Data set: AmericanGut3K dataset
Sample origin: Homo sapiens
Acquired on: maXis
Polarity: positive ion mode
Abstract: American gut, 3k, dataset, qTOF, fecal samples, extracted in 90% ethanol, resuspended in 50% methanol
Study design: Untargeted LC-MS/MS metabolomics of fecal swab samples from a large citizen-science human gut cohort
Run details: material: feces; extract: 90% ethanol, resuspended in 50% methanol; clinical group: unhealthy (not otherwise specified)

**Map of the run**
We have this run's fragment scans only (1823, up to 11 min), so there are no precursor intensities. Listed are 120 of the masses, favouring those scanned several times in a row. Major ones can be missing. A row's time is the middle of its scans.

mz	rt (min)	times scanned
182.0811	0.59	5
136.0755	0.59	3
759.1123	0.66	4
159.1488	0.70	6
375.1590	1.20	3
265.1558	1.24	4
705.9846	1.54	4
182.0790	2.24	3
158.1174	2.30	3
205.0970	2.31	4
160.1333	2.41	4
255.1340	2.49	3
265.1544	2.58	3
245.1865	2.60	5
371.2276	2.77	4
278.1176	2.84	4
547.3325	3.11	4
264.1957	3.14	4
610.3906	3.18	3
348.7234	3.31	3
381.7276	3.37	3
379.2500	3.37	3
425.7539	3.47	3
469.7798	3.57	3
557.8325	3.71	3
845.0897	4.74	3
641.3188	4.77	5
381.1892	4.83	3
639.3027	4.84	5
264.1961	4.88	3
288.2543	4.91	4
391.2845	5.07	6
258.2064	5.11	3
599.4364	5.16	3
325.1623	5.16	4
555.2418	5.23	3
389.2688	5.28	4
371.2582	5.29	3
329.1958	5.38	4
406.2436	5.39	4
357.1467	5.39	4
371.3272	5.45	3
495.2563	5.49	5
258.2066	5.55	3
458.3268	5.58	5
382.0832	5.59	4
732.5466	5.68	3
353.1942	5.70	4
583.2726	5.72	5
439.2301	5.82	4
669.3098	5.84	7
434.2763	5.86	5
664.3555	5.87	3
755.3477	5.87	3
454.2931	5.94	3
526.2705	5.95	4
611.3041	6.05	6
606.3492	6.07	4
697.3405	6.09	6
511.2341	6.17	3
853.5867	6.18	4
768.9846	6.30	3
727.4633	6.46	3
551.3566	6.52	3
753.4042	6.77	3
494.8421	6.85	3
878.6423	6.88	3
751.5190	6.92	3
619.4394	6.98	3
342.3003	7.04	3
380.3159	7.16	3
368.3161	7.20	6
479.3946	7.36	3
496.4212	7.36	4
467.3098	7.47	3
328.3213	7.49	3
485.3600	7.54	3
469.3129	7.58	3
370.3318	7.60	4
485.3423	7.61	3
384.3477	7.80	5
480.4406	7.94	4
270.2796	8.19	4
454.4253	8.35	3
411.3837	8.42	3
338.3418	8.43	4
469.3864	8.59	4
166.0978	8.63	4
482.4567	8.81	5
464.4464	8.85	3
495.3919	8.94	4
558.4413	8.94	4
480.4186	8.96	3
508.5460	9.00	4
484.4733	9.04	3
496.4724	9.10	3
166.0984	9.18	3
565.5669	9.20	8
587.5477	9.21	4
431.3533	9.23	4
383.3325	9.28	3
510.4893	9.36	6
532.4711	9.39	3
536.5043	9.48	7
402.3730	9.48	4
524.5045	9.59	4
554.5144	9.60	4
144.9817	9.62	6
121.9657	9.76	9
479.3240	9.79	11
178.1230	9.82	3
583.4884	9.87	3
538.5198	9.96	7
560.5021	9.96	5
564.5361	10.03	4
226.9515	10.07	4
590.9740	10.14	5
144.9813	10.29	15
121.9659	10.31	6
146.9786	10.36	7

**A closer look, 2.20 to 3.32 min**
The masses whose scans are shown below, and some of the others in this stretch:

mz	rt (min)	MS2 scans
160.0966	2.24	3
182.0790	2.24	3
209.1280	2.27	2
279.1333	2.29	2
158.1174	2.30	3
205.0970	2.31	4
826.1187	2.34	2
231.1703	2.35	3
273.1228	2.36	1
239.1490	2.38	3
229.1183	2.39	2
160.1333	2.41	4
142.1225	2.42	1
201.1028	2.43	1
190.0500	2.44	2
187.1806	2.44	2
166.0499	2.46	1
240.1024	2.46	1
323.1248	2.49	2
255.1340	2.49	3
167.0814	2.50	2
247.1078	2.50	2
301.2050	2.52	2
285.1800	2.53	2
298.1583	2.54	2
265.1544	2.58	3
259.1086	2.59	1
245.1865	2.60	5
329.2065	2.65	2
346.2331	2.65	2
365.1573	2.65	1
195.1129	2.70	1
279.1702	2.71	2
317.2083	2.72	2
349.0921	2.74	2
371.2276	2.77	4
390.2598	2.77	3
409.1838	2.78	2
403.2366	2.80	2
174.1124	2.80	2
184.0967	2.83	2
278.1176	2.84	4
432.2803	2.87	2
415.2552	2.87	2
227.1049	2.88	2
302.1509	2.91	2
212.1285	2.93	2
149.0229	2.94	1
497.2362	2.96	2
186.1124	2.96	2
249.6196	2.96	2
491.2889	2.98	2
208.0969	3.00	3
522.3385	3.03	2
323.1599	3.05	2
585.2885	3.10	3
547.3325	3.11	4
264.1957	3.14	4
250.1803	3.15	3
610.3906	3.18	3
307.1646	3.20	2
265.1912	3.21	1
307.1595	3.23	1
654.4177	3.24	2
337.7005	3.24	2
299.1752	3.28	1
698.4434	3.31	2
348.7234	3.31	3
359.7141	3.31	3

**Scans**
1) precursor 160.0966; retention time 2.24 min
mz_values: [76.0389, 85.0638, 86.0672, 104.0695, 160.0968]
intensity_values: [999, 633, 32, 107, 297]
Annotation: Likely formula C7H13NO3 ([M+H]+, ion C7H14NO3+). Class: Carboxylic acids and derivatives.
Assigned peaks: m/z 160.0968 C7H14NO3+ (precursor) | m/z 104.0695 C4H10NO2+ (loss of C3H4O) | m/z 85.0638 C5H9O+ (loss of C2H5NO2) | m/z 76.0389 C2H6NO2+ (loss of C5H8O)

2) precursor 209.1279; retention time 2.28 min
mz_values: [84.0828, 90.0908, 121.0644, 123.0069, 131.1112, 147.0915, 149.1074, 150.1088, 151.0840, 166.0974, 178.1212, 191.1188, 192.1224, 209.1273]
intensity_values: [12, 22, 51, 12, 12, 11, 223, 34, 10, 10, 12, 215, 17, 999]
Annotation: Ion formula C11H17N2O2+; adduct and structure open. This scan alone may not settle the call.
Assigned peaks: m/z 209.1273 C11H17N2O2+ (precursor) | m/z 149.1074 C9H13N2+ (loss of C2H4O2) | m/z 147.0915 C9H11N2+ (loss of C2H6O2) | m/z 121.0644 C8H9O+ (loss of C3H8N2O) | m/z 90.0908 C4H12NO+

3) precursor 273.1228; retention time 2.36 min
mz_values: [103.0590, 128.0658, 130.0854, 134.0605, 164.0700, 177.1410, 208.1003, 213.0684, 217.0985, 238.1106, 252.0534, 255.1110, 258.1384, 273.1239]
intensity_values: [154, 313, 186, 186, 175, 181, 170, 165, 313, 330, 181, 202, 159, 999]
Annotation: Tentative composition C15H17N2O3+.

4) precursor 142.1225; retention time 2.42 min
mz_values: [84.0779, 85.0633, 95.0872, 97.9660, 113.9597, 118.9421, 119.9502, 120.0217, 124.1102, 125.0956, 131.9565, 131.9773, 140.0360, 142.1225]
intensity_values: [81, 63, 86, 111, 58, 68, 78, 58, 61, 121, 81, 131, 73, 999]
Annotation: Tentative composition C8H16NO+.

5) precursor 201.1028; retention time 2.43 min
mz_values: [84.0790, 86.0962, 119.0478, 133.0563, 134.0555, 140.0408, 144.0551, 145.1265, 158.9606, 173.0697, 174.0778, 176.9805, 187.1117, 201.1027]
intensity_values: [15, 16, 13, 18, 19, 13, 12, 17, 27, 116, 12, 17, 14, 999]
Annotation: Tentative composition C12H13N2O+. May be an in-source fragment.

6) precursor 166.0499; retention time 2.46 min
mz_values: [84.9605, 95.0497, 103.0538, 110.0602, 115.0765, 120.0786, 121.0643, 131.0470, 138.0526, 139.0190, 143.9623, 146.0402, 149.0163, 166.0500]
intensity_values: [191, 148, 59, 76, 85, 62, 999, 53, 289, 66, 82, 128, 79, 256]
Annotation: Tentative composition C8H8NO3+. Some main peaks are unassigned, so the spectrum may be mixed.

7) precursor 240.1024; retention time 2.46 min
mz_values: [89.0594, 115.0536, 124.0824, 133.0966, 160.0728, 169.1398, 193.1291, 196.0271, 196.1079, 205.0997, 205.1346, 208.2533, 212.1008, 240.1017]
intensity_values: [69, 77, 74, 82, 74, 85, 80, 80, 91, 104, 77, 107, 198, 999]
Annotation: Fragments with one fitting formula: 115.0536 C9H7+, 89.0594 C4H9O2+. No confident formula. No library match.

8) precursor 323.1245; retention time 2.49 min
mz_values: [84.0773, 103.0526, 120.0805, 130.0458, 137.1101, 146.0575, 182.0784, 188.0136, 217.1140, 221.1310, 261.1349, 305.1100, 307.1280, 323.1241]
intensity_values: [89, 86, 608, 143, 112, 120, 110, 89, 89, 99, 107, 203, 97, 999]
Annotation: Fragments with one fitting formula: 120.0805 C8H10N+. No confident formula. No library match.

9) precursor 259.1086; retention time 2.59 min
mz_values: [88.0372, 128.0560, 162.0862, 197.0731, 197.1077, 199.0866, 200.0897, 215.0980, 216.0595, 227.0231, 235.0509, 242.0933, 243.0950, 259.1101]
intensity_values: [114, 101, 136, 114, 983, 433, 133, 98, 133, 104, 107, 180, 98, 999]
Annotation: Losses from the precursor: C2H4O2 to 199.0866. Candidate ion formulas, none certain: C14H15N2O3+, score 0.59. The first would be C14H14N2O3 as [M+H]+. If C14H15N2O3+: fragment formulas: 199.0866 C12H11N2O+, 197.1077 C13H13N2+. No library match.

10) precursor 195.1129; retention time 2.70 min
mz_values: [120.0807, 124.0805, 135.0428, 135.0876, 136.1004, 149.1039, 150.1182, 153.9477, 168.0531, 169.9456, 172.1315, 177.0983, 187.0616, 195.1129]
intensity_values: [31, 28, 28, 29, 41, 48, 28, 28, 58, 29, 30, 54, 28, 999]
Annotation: Tentative composition C10H15N2O2+.

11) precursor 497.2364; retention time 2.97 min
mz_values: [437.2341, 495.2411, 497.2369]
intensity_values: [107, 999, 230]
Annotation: Tentative composition C20H42KO11+. This ion alone may not settle the call. Some main peaks are unassigned, so the spectrum may be mixed.

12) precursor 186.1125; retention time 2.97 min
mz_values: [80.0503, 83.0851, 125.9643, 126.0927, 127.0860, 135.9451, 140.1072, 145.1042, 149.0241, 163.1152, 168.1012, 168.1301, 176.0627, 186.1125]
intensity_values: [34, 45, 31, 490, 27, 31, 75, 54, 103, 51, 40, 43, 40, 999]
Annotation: Likely formula C9H15NO3 ([M+H]+, ion C9H16NO3+).

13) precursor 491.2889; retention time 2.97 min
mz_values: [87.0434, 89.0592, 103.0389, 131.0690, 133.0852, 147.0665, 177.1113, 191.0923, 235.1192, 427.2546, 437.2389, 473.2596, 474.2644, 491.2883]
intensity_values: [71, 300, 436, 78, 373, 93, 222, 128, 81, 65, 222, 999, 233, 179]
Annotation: Tentative composition C28H44O5P+. This spectrum alone may not be enough to confirm it.

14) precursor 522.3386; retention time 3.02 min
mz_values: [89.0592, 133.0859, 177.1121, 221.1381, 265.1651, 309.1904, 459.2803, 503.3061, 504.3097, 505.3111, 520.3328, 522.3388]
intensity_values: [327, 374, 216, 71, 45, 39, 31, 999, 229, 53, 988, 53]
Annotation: [M+NH4]+ of C22H46O12; best candidate, uncertain: undecaethylene glycol, OCCOCCOCCOCCOCCOCCOCCOCCOCCOCCOCCO. What was isolated is the M+2 isotope of that ion.

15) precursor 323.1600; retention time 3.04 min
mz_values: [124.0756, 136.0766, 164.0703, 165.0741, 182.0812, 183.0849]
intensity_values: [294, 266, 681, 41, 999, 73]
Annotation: Tentative composition C16H23N2O5+.
Assigned peaks: m/z 182.0812 C9H12NO3+ | m/z 164.0703 C9H10NO2+ | m/z 124.0756 C7H10NO+

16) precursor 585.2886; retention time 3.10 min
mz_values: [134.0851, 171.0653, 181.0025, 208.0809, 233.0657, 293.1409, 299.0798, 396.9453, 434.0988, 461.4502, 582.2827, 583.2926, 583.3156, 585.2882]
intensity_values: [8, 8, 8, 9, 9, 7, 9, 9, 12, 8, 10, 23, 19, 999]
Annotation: Tentative composition C24H50KO13+. This scan alone may not settle the call.

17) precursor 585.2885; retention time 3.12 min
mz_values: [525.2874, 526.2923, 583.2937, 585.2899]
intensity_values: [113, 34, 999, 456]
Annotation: Tentative composition C24H50KO13+. This ion alone may not settle the call. Some main peaks are unassigned, so the spectrum may be mixed.

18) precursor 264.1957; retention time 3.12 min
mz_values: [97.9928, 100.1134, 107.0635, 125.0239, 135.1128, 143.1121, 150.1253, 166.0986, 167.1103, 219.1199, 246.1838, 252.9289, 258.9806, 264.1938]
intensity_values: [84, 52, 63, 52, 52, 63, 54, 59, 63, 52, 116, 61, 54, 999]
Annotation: Tentative composition C16H26NO2+.

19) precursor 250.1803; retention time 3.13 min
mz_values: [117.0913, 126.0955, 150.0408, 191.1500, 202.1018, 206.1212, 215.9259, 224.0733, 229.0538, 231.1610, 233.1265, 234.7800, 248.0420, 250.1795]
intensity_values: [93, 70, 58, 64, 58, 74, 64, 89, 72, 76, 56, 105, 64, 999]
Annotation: Tentative composition C15H24NO2+.

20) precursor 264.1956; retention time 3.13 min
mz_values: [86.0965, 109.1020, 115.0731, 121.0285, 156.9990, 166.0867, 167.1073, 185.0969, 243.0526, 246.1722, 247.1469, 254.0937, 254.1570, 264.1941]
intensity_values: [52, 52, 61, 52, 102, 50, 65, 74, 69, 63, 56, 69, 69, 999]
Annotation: Tentative composition C16H26NO2+. This scan alone may not settle the call.

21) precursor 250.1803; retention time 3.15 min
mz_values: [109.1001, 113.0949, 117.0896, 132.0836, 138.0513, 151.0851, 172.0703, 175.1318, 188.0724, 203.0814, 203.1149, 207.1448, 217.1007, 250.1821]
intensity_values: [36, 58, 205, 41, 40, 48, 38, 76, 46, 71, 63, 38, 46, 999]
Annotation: Fragments with one fitting formula: 109.1001 C8H13+. No confident formula. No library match.

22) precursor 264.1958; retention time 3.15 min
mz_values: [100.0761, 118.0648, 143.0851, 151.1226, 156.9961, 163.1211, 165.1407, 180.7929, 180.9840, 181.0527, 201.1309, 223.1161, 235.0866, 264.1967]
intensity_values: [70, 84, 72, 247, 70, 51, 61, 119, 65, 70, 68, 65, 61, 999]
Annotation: Tentative composition C16H26NO2+. This scan alone may not settle the call.

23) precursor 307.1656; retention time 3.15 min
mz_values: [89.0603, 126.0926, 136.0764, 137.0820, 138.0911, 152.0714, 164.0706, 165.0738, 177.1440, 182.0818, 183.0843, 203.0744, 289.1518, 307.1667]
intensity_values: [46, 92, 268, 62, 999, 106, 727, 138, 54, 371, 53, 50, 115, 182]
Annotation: Likely formula C16H22N2O4 ([M+H]+, ion C16H23N2O4+). This scan alone may not settle the call.
Assigned peaks: m/z 307.1667 C16H23N2O4+ (precursor) | m/z 182.0818 C9H12NO3+ | m/z 164.0706 C9H10NO2+ | m/z 138.0911 C8H12NO+ | m/z 136.0764 C8H10NO+

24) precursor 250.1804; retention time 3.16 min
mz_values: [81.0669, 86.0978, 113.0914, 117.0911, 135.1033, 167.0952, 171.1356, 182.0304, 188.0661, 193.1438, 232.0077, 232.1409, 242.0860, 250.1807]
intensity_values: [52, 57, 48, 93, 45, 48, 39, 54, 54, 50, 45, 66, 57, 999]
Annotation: Tentative composition C15H24NO2+.

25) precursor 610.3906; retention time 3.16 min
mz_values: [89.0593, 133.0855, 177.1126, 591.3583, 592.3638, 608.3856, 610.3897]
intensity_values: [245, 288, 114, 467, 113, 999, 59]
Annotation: Tentatively HO-PEG13-OH, OCCOCCOCCOCCOCCOCCOCCOCCOCCOCCOCCOCCOCCO or a related isomer (C26H54O14, [M+NH4]+). What was isolated is the M+2 isotope of that ion.

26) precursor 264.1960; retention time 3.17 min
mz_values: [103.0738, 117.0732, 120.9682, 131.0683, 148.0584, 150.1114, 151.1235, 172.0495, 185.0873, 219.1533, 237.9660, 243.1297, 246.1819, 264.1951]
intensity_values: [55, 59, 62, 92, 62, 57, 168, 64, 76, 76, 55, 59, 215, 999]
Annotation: Tentative composition C16H26NO2+. This scan alone may not settle the call.

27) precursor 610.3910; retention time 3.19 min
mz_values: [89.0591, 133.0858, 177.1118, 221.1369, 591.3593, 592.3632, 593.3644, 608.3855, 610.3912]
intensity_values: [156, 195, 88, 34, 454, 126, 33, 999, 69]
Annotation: Likely HO-PEG13-OH, OCCOCCOCCOCCOCCOCCOCCOCCOCCOCCOCCOCCOCCO (C26H54O14, [M+NH4]+). What was isolated is the M+2 isotope of that ion.

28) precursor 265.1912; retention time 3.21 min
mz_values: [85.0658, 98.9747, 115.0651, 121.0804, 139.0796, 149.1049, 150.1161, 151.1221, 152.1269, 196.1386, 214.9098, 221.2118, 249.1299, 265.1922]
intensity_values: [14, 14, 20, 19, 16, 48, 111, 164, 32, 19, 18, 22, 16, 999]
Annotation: Tentative composition C15H25N2O2+.

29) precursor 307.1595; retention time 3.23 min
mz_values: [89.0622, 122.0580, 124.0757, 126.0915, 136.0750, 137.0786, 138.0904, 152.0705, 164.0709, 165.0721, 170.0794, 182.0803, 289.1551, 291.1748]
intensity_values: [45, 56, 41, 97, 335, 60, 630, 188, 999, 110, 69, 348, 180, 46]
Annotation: Fragments with one fitting formula: 126.0915 C7H12NO+. No confident formula. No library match.

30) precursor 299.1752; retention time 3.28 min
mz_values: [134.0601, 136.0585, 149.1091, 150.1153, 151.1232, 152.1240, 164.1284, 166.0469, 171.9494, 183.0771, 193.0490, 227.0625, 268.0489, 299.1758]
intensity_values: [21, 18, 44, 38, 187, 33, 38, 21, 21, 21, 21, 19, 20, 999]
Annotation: Tentative composition C18H23N2O2+.
Assigned peaks: m/z 299.1758 C18H23N2O2+ (precursor) | m/z 151.1232 C9H15N2+ | m/z 150.1153 C9H14N2+• | m/z 134.0601 C8H8NO+

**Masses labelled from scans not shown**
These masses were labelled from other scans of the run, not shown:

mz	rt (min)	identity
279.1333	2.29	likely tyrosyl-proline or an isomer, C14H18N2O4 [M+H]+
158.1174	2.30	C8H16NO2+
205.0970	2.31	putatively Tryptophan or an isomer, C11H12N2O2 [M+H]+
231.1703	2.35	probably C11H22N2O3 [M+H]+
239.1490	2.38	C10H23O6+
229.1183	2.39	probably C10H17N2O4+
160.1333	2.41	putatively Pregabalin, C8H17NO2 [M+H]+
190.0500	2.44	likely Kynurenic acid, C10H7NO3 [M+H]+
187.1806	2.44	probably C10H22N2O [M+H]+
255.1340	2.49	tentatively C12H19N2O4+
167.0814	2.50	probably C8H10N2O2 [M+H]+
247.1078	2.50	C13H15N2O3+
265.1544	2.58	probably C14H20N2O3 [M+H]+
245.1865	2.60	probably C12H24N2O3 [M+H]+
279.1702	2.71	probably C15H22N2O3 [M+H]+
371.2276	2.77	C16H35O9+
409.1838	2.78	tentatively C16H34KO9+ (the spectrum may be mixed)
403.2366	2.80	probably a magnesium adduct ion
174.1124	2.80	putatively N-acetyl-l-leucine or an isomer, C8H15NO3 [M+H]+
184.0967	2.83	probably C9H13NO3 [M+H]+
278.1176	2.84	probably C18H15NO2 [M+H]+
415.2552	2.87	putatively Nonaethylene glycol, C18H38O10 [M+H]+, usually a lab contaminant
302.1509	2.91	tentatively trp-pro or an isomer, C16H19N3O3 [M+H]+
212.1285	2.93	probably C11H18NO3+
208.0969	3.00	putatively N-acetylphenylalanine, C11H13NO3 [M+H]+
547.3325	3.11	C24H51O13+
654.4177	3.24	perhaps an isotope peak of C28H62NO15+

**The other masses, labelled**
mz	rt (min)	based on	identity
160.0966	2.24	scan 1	probably C7H13NO3 [M+H]+
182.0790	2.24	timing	probably [M+Na]+ of the molecule that gives 160.0966 (C7H13NO3)
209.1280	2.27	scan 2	probably C11H17N2O2+
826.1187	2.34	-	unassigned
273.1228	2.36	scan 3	tentatively C15H17N2O3+
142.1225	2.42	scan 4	tentatively C8H16NO+
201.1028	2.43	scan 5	tentatively C12H13N2O+
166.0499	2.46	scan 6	tentatively C8H8NO3+ (the spectrum may be mixed)
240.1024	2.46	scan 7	unassigned
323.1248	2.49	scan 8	unassigned
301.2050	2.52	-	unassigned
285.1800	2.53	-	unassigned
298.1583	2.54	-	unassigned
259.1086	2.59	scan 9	unassigned
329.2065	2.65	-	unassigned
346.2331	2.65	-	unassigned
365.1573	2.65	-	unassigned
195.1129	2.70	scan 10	tentatively C10H15N2O2+
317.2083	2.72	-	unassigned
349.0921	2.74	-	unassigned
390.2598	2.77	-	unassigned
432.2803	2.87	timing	probably [M+NH4]+ of the molecule that gives 415.2552 (putatively Nonaethylene glycol), usually a lab contaminant
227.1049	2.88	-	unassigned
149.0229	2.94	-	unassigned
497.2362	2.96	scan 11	tentatively C20H42KO11+ (the spectrum may be mixed)
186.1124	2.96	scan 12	probably C9H15NO3 [M+H]+
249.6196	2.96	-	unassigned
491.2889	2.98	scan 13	tentatively C28H44O5P+
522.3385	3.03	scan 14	perhaps an isotope peak of C22H50NO12+
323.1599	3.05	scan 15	tentatively C16H23N2O5+
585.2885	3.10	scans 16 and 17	tentatively C24H50KO13+
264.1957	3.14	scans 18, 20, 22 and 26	tentatively C16H26NO2+
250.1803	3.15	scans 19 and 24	tentatively C15H24NO2+
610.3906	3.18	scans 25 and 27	perhaps an isotope peak of C26H58NO14+
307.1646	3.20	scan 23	probably C16H22N2O4 [M+H]+
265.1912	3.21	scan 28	tentatively C15H25N2O2+
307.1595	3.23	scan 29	unassigned
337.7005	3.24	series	probably an ethoxylated polymer, one of a series with steps of C2H4O
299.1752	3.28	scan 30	tentatively C18H23N2O2+
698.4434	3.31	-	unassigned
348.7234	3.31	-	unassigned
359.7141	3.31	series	probably an ethoxylated polymer, one of a series with steps of C2H4O

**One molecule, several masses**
- At 2.24 min, 2 masses probably come from one molecule, C7H13NO3: 160.0966 [M+H]+ and 182.0790 [M+Na]+.
- At 2.87 min, 2 masses probably come from one molecule, putatively Nonaethylene glycol (C18H38O10), usually a lab contaminant: 415.2552 [M+H]+ and 432.2803 [M+NH4]+.